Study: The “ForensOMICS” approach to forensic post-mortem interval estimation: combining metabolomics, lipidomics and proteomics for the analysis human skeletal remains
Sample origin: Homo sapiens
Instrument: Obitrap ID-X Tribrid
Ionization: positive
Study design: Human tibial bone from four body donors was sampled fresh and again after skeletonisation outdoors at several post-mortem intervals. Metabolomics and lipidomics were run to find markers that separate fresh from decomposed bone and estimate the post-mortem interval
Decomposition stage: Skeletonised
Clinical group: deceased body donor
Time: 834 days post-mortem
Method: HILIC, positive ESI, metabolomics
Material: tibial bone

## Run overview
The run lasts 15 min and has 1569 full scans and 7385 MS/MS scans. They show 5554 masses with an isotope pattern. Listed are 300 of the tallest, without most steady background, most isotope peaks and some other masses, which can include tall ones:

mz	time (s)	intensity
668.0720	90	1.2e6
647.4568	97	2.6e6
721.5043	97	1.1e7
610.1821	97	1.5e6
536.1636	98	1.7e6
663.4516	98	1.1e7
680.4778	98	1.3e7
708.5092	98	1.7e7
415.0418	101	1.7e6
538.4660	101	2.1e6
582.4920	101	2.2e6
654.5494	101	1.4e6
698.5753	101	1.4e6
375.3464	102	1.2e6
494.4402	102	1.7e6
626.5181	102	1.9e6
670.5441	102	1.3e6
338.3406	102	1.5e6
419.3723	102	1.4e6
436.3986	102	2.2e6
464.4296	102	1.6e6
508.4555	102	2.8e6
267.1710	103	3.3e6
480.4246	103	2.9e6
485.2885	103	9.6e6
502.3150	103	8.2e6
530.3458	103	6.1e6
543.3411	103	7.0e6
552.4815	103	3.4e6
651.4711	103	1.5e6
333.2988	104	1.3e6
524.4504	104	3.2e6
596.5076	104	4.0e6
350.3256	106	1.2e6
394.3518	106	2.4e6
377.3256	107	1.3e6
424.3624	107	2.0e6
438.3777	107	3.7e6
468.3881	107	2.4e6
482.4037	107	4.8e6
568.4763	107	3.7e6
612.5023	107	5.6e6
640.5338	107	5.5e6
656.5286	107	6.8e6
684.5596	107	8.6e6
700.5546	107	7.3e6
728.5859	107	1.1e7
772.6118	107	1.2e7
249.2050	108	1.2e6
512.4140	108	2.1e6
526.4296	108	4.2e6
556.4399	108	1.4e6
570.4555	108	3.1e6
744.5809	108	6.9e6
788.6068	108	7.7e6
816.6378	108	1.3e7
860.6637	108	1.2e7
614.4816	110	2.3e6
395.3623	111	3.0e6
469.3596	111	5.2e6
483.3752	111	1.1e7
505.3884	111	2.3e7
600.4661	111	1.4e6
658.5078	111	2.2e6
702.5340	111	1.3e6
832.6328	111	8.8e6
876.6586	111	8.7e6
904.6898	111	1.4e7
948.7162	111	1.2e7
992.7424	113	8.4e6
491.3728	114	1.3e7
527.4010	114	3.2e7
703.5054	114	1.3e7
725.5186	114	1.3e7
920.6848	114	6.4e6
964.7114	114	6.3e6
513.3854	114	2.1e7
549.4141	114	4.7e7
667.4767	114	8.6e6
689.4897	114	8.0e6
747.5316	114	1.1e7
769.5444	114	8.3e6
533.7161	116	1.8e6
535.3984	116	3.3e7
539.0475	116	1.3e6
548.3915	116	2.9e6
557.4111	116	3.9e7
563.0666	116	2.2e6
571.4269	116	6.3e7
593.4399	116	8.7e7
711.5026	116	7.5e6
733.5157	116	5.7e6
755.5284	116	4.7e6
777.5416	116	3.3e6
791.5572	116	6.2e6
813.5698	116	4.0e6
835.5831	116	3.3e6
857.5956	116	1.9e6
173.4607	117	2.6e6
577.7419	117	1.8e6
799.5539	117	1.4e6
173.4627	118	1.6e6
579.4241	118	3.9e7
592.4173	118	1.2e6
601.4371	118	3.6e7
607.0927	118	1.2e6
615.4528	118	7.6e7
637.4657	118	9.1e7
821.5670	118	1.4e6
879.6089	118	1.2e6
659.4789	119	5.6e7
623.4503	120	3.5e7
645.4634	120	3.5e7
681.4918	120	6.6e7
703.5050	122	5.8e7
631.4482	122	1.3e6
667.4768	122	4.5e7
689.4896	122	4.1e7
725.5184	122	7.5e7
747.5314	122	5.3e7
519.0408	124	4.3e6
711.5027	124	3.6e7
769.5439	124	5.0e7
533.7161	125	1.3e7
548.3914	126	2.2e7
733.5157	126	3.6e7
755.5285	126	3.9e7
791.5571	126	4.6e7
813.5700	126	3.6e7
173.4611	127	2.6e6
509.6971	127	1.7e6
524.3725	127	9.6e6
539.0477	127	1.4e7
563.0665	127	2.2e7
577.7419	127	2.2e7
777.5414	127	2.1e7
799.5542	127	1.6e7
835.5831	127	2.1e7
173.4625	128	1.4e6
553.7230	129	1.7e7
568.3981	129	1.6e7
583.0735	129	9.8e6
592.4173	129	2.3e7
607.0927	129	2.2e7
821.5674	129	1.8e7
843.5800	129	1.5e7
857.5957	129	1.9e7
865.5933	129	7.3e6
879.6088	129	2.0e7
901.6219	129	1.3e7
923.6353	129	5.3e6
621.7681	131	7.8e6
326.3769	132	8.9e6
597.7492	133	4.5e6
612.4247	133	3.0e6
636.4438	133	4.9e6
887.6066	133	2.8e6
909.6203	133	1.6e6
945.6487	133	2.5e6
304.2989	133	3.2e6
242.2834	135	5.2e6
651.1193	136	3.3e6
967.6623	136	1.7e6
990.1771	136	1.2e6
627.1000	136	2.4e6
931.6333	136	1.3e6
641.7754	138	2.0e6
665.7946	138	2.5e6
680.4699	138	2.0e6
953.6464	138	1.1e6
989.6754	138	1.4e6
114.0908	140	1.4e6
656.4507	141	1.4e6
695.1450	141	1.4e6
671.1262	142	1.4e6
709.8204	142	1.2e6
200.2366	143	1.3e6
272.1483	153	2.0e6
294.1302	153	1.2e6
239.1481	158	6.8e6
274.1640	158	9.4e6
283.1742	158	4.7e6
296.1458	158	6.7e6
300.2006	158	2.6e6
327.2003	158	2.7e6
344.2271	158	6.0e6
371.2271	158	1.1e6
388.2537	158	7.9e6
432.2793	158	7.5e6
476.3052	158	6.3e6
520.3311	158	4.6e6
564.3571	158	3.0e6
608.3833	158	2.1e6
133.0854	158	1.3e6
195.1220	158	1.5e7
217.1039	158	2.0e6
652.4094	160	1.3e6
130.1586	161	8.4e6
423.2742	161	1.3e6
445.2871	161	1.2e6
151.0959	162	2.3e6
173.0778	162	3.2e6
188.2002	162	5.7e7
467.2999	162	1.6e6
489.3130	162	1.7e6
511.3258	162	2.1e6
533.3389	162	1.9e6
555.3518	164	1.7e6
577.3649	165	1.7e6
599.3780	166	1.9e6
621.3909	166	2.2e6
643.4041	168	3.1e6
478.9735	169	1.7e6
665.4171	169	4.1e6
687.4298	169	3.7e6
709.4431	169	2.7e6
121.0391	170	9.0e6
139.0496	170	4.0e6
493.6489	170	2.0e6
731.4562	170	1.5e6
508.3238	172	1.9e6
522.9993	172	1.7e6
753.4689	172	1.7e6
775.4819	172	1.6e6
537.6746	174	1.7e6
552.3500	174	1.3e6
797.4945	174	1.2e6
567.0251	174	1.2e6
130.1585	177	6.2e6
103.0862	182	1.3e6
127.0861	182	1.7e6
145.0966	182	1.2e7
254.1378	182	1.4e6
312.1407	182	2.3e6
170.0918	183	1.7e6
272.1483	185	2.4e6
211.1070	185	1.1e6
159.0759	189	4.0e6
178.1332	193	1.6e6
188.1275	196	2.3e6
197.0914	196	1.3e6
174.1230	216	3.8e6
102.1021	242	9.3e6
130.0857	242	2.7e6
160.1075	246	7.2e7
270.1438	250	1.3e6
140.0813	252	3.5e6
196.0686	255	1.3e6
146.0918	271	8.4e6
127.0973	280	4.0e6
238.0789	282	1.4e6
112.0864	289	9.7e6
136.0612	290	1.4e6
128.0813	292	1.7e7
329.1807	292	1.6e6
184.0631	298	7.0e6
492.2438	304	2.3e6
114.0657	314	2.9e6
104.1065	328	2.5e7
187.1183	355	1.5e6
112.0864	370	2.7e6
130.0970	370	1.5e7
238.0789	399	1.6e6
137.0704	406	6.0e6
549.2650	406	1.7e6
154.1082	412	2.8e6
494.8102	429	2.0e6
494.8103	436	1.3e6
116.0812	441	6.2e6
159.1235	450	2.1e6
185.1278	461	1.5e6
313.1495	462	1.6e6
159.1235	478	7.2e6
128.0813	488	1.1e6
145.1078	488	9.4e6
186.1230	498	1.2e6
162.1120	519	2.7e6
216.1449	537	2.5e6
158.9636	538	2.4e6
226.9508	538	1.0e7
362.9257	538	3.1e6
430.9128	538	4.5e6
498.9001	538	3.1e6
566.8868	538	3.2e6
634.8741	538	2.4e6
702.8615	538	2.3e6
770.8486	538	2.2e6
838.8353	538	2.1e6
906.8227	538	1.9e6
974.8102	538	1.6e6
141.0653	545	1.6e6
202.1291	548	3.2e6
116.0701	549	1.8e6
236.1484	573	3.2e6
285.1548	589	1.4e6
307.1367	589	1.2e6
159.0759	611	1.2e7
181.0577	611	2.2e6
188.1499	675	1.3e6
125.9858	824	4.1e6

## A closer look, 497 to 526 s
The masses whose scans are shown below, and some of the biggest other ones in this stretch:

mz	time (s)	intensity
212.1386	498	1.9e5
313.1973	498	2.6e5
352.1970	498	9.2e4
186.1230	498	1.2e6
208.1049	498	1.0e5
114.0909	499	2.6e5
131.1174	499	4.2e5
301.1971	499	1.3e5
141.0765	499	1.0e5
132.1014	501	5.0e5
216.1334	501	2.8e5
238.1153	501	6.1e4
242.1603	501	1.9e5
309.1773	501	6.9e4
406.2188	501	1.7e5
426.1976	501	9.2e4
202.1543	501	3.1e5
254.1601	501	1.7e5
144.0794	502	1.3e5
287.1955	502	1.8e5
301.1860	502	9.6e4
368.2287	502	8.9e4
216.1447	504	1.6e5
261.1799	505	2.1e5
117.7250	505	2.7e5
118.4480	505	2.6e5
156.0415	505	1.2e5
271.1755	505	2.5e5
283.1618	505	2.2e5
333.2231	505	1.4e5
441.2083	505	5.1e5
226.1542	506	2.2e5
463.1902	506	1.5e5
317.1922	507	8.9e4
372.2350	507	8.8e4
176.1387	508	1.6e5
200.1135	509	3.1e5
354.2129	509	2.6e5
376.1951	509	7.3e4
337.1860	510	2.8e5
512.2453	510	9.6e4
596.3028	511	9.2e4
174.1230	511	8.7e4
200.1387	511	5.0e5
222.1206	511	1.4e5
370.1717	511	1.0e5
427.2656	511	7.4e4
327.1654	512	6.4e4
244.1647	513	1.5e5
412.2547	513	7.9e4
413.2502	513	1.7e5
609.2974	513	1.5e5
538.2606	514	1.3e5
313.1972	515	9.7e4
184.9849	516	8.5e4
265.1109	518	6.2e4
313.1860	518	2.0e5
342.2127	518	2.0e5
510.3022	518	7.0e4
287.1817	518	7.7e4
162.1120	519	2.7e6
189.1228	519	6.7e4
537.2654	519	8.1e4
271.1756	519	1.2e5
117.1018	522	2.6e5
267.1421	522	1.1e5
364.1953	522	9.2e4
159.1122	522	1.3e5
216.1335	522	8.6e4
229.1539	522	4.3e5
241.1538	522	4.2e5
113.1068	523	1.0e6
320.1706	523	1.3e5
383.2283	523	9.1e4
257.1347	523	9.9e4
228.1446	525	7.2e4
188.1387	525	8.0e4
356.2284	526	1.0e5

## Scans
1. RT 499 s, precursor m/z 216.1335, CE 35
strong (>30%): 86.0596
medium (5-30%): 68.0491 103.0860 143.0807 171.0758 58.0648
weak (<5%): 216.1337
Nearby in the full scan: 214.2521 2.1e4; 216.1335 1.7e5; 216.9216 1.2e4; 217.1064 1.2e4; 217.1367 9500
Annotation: Ion C9H18N3O3+, likely [M+H]+ of C9H17N3O3; structure open.
Peak assignments: 216.1337: C9H18N3O3+ (precursor); 171.0758: C7H11N2O3+ (C2H7N lost); 143.0807: C6H11N2O2+ (C3H7NO lost); 103.0860: C4H11N2O+ (C5H7NO2 lost); 86.0596: C4H8NO+ (C5H10N2O2 lost); 68.0491: C4H6N+ (C5H12N2O3 lost); 58.0648: C3H8N+ (C6H10N2O3 lost)
Chance of each structure for C9H17N3O3 [M+H]+: 0.43 CCNC(=O)CNC(=O)C1CC(O)CN1; 0.36 CN(C)C(=O)CNC(=O)C1CC(O)CN1; 0.21 not listed

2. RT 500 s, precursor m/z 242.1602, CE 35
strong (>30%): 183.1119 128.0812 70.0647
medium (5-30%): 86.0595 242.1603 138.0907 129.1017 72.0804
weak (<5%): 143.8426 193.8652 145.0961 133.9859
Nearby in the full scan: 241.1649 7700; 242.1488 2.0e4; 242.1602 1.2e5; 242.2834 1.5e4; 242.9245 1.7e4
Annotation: Ion C10H20N5O2+, likely [M+H]+ of C10H19N5O2; structure open. Class: Carboxylic acids and derivatives.
Peak assignments: 242.1603: C10H20N5O2+ (precursor); 183.1119: C9H15N2O2+ (CH5N3 lost); 138.0907: C8H12NO+ (C2H8N4O lost); 129.1017: C6H13N2O+ (C4H7N3O lost); 128.0812: C5H10N3O+ (C5H10N2O lost); 86.0595: C4H8NO+ (C6H12N4O lost); 72.0804: C4H10N+ (C6H10N4O2 lost); 70.0647: C4H8N+ (C6H12N4O2 lost)
Chance of each structure for C10H19N5O2 [M+H]+: 0.15 NC(=O)C1CCCN1C(=O)CCCN=C(N)N (in silico); 0.04 NC(N)=NCCCC(=O)NC(=O)C1CCCN1 (in silico); 0.03 NC(N)=NCCCC(=O)NC1CCCNC1=O (in silico); 0.78 not listed

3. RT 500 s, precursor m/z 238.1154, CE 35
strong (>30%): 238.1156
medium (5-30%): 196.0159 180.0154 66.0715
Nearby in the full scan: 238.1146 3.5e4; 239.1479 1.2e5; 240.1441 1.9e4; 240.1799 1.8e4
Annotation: Comes out with scan 1, and together they fit one molecule, C9H17N3O3, as [M+H]+ there and [M+Na]+ here. That would make the ion C9H17N3NaO3+.

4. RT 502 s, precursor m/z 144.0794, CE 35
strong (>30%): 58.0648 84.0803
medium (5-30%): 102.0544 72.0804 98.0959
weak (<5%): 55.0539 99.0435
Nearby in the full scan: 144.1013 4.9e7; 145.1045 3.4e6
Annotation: No annotation. The spectrum may be mixed.

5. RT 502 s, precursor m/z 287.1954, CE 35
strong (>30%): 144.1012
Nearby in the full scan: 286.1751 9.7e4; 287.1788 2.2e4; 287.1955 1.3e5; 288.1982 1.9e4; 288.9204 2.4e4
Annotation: Best ion formula, uncertain: C14H27N2O4+.
Peak assignments: 144.1012: C7H14NO2+ (C7H13NO2 lost)

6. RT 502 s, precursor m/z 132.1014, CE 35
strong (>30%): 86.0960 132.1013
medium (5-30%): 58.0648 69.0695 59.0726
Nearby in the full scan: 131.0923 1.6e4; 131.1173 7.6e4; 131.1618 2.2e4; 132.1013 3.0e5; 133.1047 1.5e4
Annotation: [M+H]+ of C6H13NO2; a weak lead is Isoleucine, CCC(C)C(N)C(=O)O or something close to it.
Peak assignments: 132.1013: C6H14NO2+ (precursor); 86.0960: C5H12N+ (CH2O2 lost); 69.0695: C5H9+ (CH5NO2 lost); 58.0648: C3H8N+ (C3H6O2 lost)

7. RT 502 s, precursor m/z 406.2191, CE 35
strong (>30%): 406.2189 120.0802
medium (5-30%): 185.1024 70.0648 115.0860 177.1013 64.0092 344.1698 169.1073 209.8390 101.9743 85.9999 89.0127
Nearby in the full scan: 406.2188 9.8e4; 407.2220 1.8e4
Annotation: Unknown.

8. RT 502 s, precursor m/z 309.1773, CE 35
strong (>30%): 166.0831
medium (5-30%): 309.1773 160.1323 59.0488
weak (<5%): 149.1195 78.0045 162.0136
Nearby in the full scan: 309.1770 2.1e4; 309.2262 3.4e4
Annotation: Best ion formula, uncertain: C14H26N2NaO4+. The spectrum may be mixed.
Peak assignments: 309.1773: C14H26N2NaO4+ (precursor); 166.0831: C7H13NNaO2+ (C7H13NO2 lost); 160.1323: C8H18NO2+ (C6H8NNaO2 lost); 59.0488: C3H7O+

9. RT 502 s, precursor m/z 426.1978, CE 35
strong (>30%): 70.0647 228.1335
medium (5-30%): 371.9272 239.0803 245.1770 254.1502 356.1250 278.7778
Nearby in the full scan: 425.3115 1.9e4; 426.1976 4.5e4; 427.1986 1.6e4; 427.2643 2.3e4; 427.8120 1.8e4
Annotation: Tentative formulas, best first: C21H29N3NaO5+ 0.13.

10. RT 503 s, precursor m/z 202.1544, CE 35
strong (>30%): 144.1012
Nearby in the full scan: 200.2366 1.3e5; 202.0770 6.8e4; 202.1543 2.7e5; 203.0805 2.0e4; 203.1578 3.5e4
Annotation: The ion is C9H20N3O2+.
Peak assignments: 144.1012: C7H14NO2+ (C2H6N2 lost)

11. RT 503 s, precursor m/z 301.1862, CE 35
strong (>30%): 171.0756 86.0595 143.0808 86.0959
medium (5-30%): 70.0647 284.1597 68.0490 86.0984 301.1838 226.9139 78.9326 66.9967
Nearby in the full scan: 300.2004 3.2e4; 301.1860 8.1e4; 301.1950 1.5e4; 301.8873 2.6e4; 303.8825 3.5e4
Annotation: Ion C13H25N4O4+, likely [M+H]+ of C13H24N4O4; structure open. Class: Carboxylic acids and derivatives.
Peak assignments: 301.1838: C13H25N4O4+ (precursor); 284.1597: C13H22N3O4+ (NH3 lost); 171.0756: C7H11N2O3+ (C6H14N2O lost); 143.0808: C6H11N2O2+ (C7H14N2O2 lost); 86.0959: C5H12N+; 86.0595: C4H8NO+; 70.0647: C4H8N+; 68.0490: C4H6N+

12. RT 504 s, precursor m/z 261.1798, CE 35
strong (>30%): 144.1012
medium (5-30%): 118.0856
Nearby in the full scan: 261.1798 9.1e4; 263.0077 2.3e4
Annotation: Best ion formula, uncertain: C12H25N2O4+.
Peak assignments: 144.1012: C7H14NO2+ (C5H11NO2 lost); 118.0856: C5H12NO2+ (C7H13NO2 lost)

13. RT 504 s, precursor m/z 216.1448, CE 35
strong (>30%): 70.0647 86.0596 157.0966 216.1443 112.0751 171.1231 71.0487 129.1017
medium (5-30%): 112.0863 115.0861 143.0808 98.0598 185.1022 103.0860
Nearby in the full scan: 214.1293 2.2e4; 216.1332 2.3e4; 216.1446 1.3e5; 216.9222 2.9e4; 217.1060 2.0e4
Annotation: Ion C8H18N5O2+, likely [M+H]+ of C8H17N5O2; structure open. Class: Carboxylic acids and derivatives.
Peak assignments: 216.1443: C8H18N5O2+ (precursor); 185.1022: C7H13N4O2+ (CH5N lost); 171.1231: C7H15N4O+ (CH3NO lost); 157.0966: C7H13N2O2+ (CH5N3 lost); 143.0808: C6H11N2O2+ (C2H7N3 lost); 129.1017: C6H13N2O+ (C2H5N3O lost); 115.0861: C5H11N2O+ (C3H7N3O lost); 112.0863: C5H10N3+ (C3H8N2O2 lost); 112.0751: C6H10NO+ (C2H8N4O lost); 103.0860: C4H11N2O+ (C4H7N3O lost); 98.0598: C5H8NO+ (C3H10N4O lost); 86.0596: C4H8NO+ (C4H10N4O lost); 71.0487: C4H7O+ (C4H11N5O lost); 70.0647: C4H8N+ (C4H10N4O2 lost)
Chance of each structure for C8H17N5O2 [M+H]+: 0.12 CNC(=O)C(CCCNC(=N)N)NC=O (in silico); 0.11 2-acetamido-5-(diaminomethylideneamino)pentanamide, CC(=O)NC(CCCN=C(N)N)C(N)=O; 0.77 not listed

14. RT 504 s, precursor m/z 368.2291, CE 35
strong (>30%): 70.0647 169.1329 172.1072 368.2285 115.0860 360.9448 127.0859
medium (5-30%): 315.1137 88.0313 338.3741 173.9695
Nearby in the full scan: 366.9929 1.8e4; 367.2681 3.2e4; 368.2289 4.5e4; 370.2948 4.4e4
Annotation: Unknown.

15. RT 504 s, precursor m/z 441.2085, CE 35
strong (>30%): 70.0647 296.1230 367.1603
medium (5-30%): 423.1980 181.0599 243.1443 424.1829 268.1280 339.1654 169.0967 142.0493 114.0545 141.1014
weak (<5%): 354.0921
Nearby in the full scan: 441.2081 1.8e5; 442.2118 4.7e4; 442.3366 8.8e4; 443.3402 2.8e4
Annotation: Losses from the precursor: H2O to 423.1980. Tentative formulas, best first: C16H34N4O8P+ 0.34.

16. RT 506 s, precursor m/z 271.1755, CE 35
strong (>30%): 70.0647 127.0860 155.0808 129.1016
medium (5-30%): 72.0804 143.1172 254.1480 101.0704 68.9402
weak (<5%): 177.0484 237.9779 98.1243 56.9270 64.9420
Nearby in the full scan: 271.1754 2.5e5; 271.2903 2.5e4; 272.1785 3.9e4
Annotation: Ion C12H23N4O3+, likely [M+H]+ of C12H22N4O3; structure open.
Peak assignments: 254.1480: C12H20N3O3+ (NH3 lost); 155.0808: C7H11N2O2+ (C5H12N2O lost); 143.1172: C7H15N2O+ (C5H8N2O2 lost); 129.1016: C6H13N2O+ (C6H10N2O2 lost); 127.0860: C6H11N2O+ (C6H12N2O2 lost); 101.0704: C4H9N2O+ (C8H14N2O2 lost); 72.0804: C4H10N+ (C8H13N3O3 lost); 70.0647: C4H8N+
Chance of each structure for C12H22N4O3 [M+H]+: 0.09 CC(C)C(NC(=O)CNC(=O)C1CCCN1)C(N)=O (in silico); 0.06 CC(C)C(NC(=O)C1CCCN1C(=O)CN)C(N)=O (in silico); 0.85 not listed

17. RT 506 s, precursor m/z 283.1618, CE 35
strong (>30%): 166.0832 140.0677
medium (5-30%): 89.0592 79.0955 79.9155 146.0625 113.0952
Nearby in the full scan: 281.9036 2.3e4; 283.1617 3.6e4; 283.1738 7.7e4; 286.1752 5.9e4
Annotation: The ion is C12H24N2NaO4+. Another ion of the same compound would help confirm this.
Peak assignments: 166.0832: C7H13NNaO2+ (C5H11NO2 lost); 140.0677: C5H11NNaO2+ (C7H13NO2 lost); 113.0952: C7H13O+ (C5H11N2NaO3 lost); 89.0592: C4H9O2+ (C8H15N2NaO2 lost)

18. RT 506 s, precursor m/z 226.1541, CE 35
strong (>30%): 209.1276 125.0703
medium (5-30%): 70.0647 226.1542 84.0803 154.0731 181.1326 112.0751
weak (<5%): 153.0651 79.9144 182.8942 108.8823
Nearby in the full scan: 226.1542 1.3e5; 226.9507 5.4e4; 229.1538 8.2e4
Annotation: Ion C11H20N3O2+, likely [M+H]+ of C11H19N3O2; structure open.
Peak assignments: 226.1542: C11H20N3O2+ (precursor); 209.1276: C11H17N2O2+ (NH3 lost); 181.1326: C10H17N2O+ (CH3NO lost); 154.0731: C7H10N2O2+•; 153.0651: C7H9N2O2+ (C4H11N lost); 125.0703: C6H9N2O+ (C5H11NO lost); 112.0751: C6H10NO+ (C5H10N2O lost); 84.0803: C5H10N+ (C6H10N2O2 lost); 70.0647: C4H8N+ (C7H12N2O2 lost)

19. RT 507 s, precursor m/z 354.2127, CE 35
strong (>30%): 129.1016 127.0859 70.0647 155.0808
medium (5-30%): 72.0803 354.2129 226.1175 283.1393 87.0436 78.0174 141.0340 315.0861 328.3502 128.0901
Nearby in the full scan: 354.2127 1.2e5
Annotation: Ion C16H28N5O4+, likely [M+H]+ of C16H27N5O4; structure open.
Peak assignments: 354.2129: C16H28N5O4+ (precursor); 283.1393: C12H19N4O4+ (C4H9N lost); 226.1175: C10H16N3O3+ (C6H12N2O lost); 155.0808: C7H11N2O2+ (C9H17N3O2 lost); 129.1016: C6H13N2O+; 127.0859: C6H11N2O+; 87.0436: C4H7O2+; 78.0174: CH4NO3+; 72.0803: C4H10N+; 70.0647: C4H8N+
Chance of each structure for C16H27N5O4 [M+H]+: 0.09 CC(NC(=O)C1CCCN1C(=O)CN)C(=O)NCC(=O)N1CCCC1 (in silico); 0.03 CNC(=O)C1CCCN1C(=O)C(C)NC(=O)C1CCCN1C(=O)CN (in silico); 0.88 not listed

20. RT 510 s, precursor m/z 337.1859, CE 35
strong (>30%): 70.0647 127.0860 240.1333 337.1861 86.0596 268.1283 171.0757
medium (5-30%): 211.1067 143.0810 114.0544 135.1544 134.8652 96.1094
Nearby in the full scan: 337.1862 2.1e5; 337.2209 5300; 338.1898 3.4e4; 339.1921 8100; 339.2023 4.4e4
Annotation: Ion C16H25N4O4+, likely [M+H]+ of C16H24N4O4; structure open. Class: Carboxylic acids and derivatives.
Peak assignments: 337.1861: C16H25N4O4+ (precursor); 268.1283: C12H18N3O4+ (C4H7N lost); 240.1333: C11H18N3O3+ (C5H7NO lost); 211.1067: C10H15N2O3+ (C6H10N2O lost); 171.0757: C7H11N2O3+ (C9H14N2O lost); 143.0810: C6H11N2O2+ (C10H14N2O2 lost); 127.0860: C6H11N2O+; 114.0544: C5H8NO2+; 86.0596: C4H8NO+; 70.0647: C4H8N+

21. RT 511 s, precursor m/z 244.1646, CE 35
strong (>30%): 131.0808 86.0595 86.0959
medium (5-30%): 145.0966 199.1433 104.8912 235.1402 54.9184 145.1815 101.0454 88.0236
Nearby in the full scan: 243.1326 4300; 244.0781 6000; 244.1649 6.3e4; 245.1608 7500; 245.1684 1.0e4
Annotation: Ion C11H22N3O3+, likely [M+H]+ of C11H21N3O3; structure open. Class: Carboxylic acids and derivatives.
Peak assignments: 199.1433: C10H19N2O2+ (CH3NO lost); 145.0966: C6H13N2O2+ (C5H9NO lost); 131.0808: C5H11N2O2+ (C6H11NO lost); 86.0959: C5H12N+ (C6H10N2O3 lost); 86.0595: C4H8NO+ (C7H14N2O2 lost)
Chance of each structure for C11H21N3O3 [M+H]+: 0.07 CCC(C)C(N)C(=O)N1CC(O)CC1C(N)=O; 0.03 CC(C)CC(N)C(=O)N1CC(O)CC1C(N)=O (in silico); 0.90 not listed

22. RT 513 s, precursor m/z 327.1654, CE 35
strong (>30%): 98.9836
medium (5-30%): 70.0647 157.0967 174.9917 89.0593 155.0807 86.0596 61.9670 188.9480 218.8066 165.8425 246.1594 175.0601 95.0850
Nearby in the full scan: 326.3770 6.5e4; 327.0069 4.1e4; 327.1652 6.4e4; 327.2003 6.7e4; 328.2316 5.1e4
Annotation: No confident match or formula. The spectrum may be mixed.

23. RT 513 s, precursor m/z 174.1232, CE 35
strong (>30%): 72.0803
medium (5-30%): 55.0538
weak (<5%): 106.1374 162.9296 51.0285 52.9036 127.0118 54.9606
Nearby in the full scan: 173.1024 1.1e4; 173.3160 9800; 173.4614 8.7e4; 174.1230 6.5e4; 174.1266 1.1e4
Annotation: The ion is C7H16N3O2+. Class: Carboxylic acids and derivatives.
Peak assignments: 72.0803: C4H10N+ (C3H6N2O2 lost); 55.0538: C4H7+ (C3H9N3O2 lost)

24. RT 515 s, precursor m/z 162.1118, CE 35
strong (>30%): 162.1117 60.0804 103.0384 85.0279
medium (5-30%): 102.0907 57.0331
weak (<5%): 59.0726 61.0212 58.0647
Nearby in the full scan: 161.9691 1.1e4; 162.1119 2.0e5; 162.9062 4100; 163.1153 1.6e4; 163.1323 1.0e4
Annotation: The ion is C7H16NO3+. Class: Organonitrogen compounds.
Peak assignments: 162.1117: C7H16NO3+ (precursor); 103.0384: C4H7O3+ (C3H9N lost); 102.0907: C5H12NO+ (C2H4O2 lost); 85.0279: C4H5O2+; 60.0804: C3H10N+ (C4H6O3 lost); 58.0647: C3H8N+ (C4H8O3 lost); 57.0331: C3H5O+ (C4H11NO2 lost)

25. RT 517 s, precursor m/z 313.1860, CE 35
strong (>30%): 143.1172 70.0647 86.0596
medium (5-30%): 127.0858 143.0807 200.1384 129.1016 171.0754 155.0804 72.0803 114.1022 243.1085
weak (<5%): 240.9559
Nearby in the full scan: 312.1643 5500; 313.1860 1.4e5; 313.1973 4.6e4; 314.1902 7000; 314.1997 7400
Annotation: Ion C14H25N4O4+, likely [M+H]+ of C14H24N4O4; structure open. Class: Carboxylic acids and derivatives.
Peak assignments: 200.1384: C9H18N3O2+ (C5H7NO2 lost); 171.0754: C7H11N2O3+ (C7H14N2O lost); 155.0804: C7H11N2O2+ (C7H14N2O2 lost); 143.1172: C7H15N2O+ (C7H10N2O3 lost); 143.0807: C6H11N2O2+ (C8H14N2O2 lost); 129.1016: C6H13N2O+ (C8H12N2O3 lost); 127.0858: C6H11N2O+ (C8H14N2O3 lost); 114.1022: C5H12N3+ (C9H13NO4 lost); 86.0596: C4H8NO+; 72.0803: C4H10N+; 70.0647: C4H8N+

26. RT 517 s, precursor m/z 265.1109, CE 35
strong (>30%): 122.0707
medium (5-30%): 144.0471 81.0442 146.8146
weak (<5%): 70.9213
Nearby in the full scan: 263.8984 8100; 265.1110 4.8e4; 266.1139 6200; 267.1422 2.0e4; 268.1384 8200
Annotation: The ion is C12H17N4OS+.
Peak assignments: 144.0471: C6H10NOS+ (C6H7N3 lost); 122.0707: C6H8N3+ (C6H9NOS lost); 81.0442: C4H5N2+ (C8H12N2OS lost)

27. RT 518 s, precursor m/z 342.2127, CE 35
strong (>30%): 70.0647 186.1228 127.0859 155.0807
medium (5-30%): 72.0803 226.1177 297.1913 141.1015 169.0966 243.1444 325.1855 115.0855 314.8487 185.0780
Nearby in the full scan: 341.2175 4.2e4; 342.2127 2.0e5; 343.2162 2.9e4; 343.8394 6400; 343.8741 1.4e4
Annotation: Ion C15H28N5O4+, likely [M+H]+ of C15H27N5O4; structure open.
Peak assignments: 325.1855: C15H25N4O4+ (NH3 lost); 297.1913: C14H25N4O3+ (CH3NO lost); 243.1444: C10H19N4O3+ (C5H9NO lost); 226.1177: C10H16N3O3+ (C5H12N2O lost); 186.1228: C8H16N3O2+ (C7H12N2O2 lost); 169.0966: C8H13N2O2+ (C7H15N3O2 lost); 155.0807: C7H11N2O2+ (C8H17N3O2 lost); 141.1015: C7H13N2O+; 127.0859: C6H11N2O+; 115.0855: C5H11N2O+; 72.0803: C4H10N+; 70.0647: C4H8N+

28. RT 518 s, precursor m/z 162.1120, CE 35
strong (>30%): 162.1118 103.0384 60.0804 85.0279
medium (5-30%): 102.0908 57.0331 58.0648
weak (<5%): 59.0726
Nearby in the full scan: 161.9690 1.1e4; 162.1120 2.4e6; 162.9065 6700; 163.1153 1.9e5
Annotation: The ion is C7H16NO3+. Class: Organonitrogen compounds.
Peak assignments: 162.1118: C7H16NO3+ (precursor); 103.0384: C4H7O3+ (C3H9N lost); 102.0908: C5H12NO+ (C2H4O2 lost); 85.0279: C4H5O2+; 60.0804: C3H10N+ (C4H6O3 lost); 58.0648: C3H8N+ (C4H8O3 lost); 57.0331: C3H5O+ (C4H11NO2 lost)

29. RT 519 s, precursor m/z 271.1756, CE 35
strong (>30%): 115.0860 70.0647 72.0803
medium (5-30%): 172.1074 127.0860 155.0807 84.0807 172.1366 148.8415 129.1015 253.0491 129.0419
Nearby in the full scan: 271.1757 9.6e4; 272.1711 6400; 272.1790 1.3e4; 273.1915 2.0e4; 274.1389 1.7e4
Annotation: Ion C12H23N4O3+, likely [M+H]+ of C12H22N4O3; structure open. Class: Polypeptides.
Peak assignments: 172.1074: C7H14N3O2+ (C5H9NO lost); 155.0807: C7H11N2O2+ (C5H12N2O lost); 129.1015: C6H13N2O+ (C6H10N2O2 lost); 127.0860: C6H11N2O+ (C6H12N2O2 lost); 115.0860: C5H11N2O+ (C7H12N2O2 lost); 84.0807: C5H10N+ (C7H13N3O3 lost); 72.0803: C4H10N+ (C8H13N3O3 lost); 70.0647: C4H8N+
Chance of each structure for C12H22N4O3 [M+H]+: 0.21 CC(C)C(N)C(=O)NCC(=O)N1CCCC1C(N)=O (in silico); 0.79 not listed

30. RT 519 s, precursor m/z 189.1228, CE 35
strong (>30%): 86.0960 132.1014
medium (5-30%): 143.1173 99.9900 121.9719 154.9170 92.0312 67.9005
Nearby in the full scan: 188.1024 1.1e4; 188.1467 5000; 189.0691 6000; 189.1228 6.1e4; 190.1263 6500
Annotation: Ion C8H17N2O3+, likely [M+H]+ of C8H16N2O3; structure open. Class: Carboxylic acids and derivatives.
Peak assignments: 143.1173: C7H15N2O+ (CH2O2 lost); 132.1014: C6H14NO2+ (C2H3NO lost); 86.0960: C5H12N+ (C3H5NO3 lost)
Chance of each structure for C8H16N2O3 [M+H]+: 0.15 Gly-Ile, CCC(C)C(NC(=O)CN)C(=O)O; 0.12 Gly-Leu, CC(C)CC(NC(=O)CN)C(=O)O; 0.73 not listed

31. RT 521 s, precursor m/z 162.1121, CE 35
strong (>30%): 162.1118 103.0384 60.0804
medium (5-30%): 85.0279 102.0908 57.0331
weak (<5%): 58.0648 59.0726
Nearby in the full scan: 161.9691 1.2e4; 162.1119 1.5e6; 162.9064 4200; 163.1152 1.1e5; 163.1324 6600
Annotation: The ion is C7H16NO3+. Class: Organonitrogen compounds.
Peak assignments: 162.1118: C7H16NO3+ (precursor); 103.0384: C4H7O3+ (C3H9N lost); 102.0908: C5H12NO+ (C2H4O2 lost); 85.0279: C4H5O2+; 60.0804: C3H10N+ (C4H6O3 lost); 58.0648: C3H8N+ (C4H8O3 lost); 57.0331: C3H5O+ (C4H11NO2 lost)

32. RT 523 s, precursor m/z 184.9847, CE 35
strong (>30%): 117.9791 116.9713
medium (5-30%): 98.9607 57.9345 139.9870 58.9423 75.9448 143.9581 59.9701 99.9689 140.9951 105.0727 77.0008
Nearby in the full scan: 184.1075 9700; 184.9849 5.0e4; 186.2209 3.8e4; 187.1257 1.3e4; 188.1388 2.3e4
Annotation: Likely inorganic or metal-containing ion.

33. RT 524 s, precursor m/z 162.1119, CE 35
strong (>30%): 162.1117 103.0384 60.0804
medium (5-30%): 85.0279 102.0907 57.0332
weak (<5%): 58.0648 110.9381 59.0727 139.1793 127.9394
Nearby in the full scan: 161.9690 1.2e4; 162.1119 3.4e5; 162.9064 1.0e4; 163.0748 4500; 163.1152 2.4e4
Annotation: The ion is C7H16NO3+. Class: Organonitrogen compounds.
Peak assignments: 162.1117: C7H16NO3+ (precursor); 103.0384: C4H7O3+ (C3H9N lost); 102.0907: C5H12NO+ (C2H4O2 lost); 85.0279: C4H5O2+; 60.0804: C3H10N+ (C4H6O3 lost); 58.0648: C3H8N+ (C4H8O3 lost); 57.0332: C3H5O+ (C4H11NO2 lost)

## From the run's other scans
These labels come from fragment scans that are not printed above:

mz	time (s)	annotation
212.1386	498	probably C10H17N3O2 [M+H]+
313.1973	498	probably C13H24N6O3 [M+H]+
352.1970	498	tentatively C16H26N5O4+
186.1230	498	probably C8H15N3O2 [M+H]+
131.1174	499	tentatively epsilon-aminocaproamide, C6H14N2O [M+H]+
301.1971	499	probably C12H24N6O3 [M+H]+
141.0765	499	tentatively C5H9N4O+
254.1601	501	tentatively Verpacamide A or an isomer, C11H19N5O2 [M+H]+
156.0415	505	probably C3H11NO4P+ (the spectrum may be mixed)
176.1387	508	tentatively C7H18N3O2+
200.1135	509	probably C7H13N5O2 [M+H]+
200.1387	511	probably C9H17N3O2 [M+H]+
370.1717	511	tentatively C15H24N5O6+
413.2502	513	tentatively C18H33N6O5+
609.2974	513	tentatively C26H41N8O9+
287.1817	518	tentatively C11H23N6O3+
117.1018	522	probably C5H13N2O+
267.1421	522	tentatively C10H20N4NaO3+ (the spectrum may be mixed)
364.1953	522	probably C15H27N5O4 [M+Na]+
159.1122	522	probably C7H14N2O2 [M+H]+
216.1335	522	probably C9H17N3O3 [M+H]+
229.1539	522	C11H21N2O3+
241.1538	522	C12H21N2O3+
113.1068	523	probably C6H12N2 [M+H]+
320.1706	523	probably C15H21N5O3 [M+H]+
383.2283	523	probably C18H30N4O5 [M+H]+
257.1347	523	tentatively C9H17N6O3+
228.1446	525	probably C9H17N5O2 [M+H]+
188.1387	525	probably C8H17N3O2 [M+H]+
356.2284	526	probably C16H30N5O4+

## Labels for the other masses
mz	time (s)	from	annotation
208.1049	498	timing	probably [M+Na]+ of the molecule that gives 186.1230 (C8H15N3O2)
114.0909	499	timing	probably [M+H-NH3]+ of the molecule that gives 131.1174 (tentatively epsilon-aminocaproamide)
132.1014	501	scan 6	tentatively Isoleucine or an isomer, C6H13NO2 [M+H]+
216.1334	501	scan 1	probably C9H17N3O3 [M+H]+
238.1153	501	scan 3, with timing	probably [M+Na]+ of the molecule that gives 216.1334 (C9H17N3O3)
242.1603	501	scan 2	probably C10H19N5O2 [M+H]+
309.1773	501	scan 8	tentatively C14H26N2NaO4+ (the spectrum may be mixed)
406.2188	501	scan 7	unassigned
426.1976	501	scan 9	unassigned
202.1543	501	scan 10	C9H20N3O2+
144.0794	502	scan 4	unassigned
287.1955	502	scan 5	tentatively C14H27N2O4+
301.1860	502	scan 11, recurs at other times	probably C13H24N4O4 [M+H]+ (perhaps background, or a peak's tail)
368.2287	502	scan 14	unassigned
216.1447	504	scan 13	probably C8H17N5O2 [M+H]+
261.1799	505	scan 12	tentatively C12H25N2O4+
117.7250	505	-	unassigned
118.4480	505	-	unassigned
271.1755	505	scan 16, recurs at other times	probably C12H22N4O3 [M+H]+ (perhaps background, or a peak's tail)
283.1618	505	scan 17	probably C12H24N2NaO4+
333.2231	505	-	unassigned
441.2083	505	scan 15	unassigned
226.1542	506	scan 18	probably C11H19N3O2 [M+H]+
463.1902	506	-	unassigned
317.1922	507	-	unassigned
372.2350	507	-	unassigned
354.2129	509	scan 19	probably C16H27N5O4 [M+H]+
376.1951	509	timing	probably [M+Na]+ of the molecule that gives 354.2129 (C16H27N5O4)
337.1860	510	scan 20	probably C16H24N4O4 [M+H]+
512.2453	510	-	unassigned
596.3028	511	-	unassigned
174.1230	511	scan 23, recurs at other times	C7H16N3O2+ (perhaps background, or a peak's tail)
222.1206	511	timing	probably [M+Na]+ of the molecule that gives 200.1387 (C9H17N3O2)
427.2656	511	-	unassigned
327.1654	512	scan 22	unassigned
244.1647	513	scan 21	probably C11H21N3O3 [M+H]+
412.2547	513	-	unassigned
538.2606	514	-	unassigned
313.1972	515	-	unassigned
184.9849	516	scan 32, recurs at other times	probably an inorganic or metal-containing ion (perhaps background, or a peak's tail)
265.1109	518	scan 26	C12H17N4OS+
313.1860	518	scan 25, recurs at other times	probably C14H24N4O4 [M+H]+ (perhaps background, or a peak's tail)
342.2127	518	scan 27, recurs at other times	probably C15H27N5O4 [M+H]+ (perhaps background, or a peak's tail)
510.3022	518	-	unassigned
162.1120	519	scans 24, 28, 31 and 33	C7H16NO3+
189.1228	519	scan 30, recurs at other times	probably C8H16N2O3 [M+H]+ (perhaps background, or a peak's tail)
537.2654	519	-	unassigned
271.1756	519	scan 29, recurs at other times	probably C12H22N4O3 [M+H]+ (perhaps background, or a peak's tail)

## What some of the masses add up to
- At 498 s, 2 masses probably come from one molecule, C8H15N3O2: 186.1230 [M+H]+ and 208.1049 [M+Na]+.
- At 499 s, 2 masses probably come from one molecule, tentatively epsilon-aminocaproamide (C6H14N2O): 131.1174 [M+H]+ and 114.0909 [M+H-NH3]+.
- At 501 s, 2 masses probably come from one molecule, C9H17N3O3: 216.1334 [M+H]+ and 238.1153 [M+Na]+.
- At 509 s, 2 masses probably come from one molecule, C16H27N5O4: 354.2129 [M+H]+ and 376.1951 [M+Na]+.
- At 511 s, 2 masses probably come from one molecule, C9H17N3O2: 200.1387 [M+H]+ and 222.1206 [M+Na]+.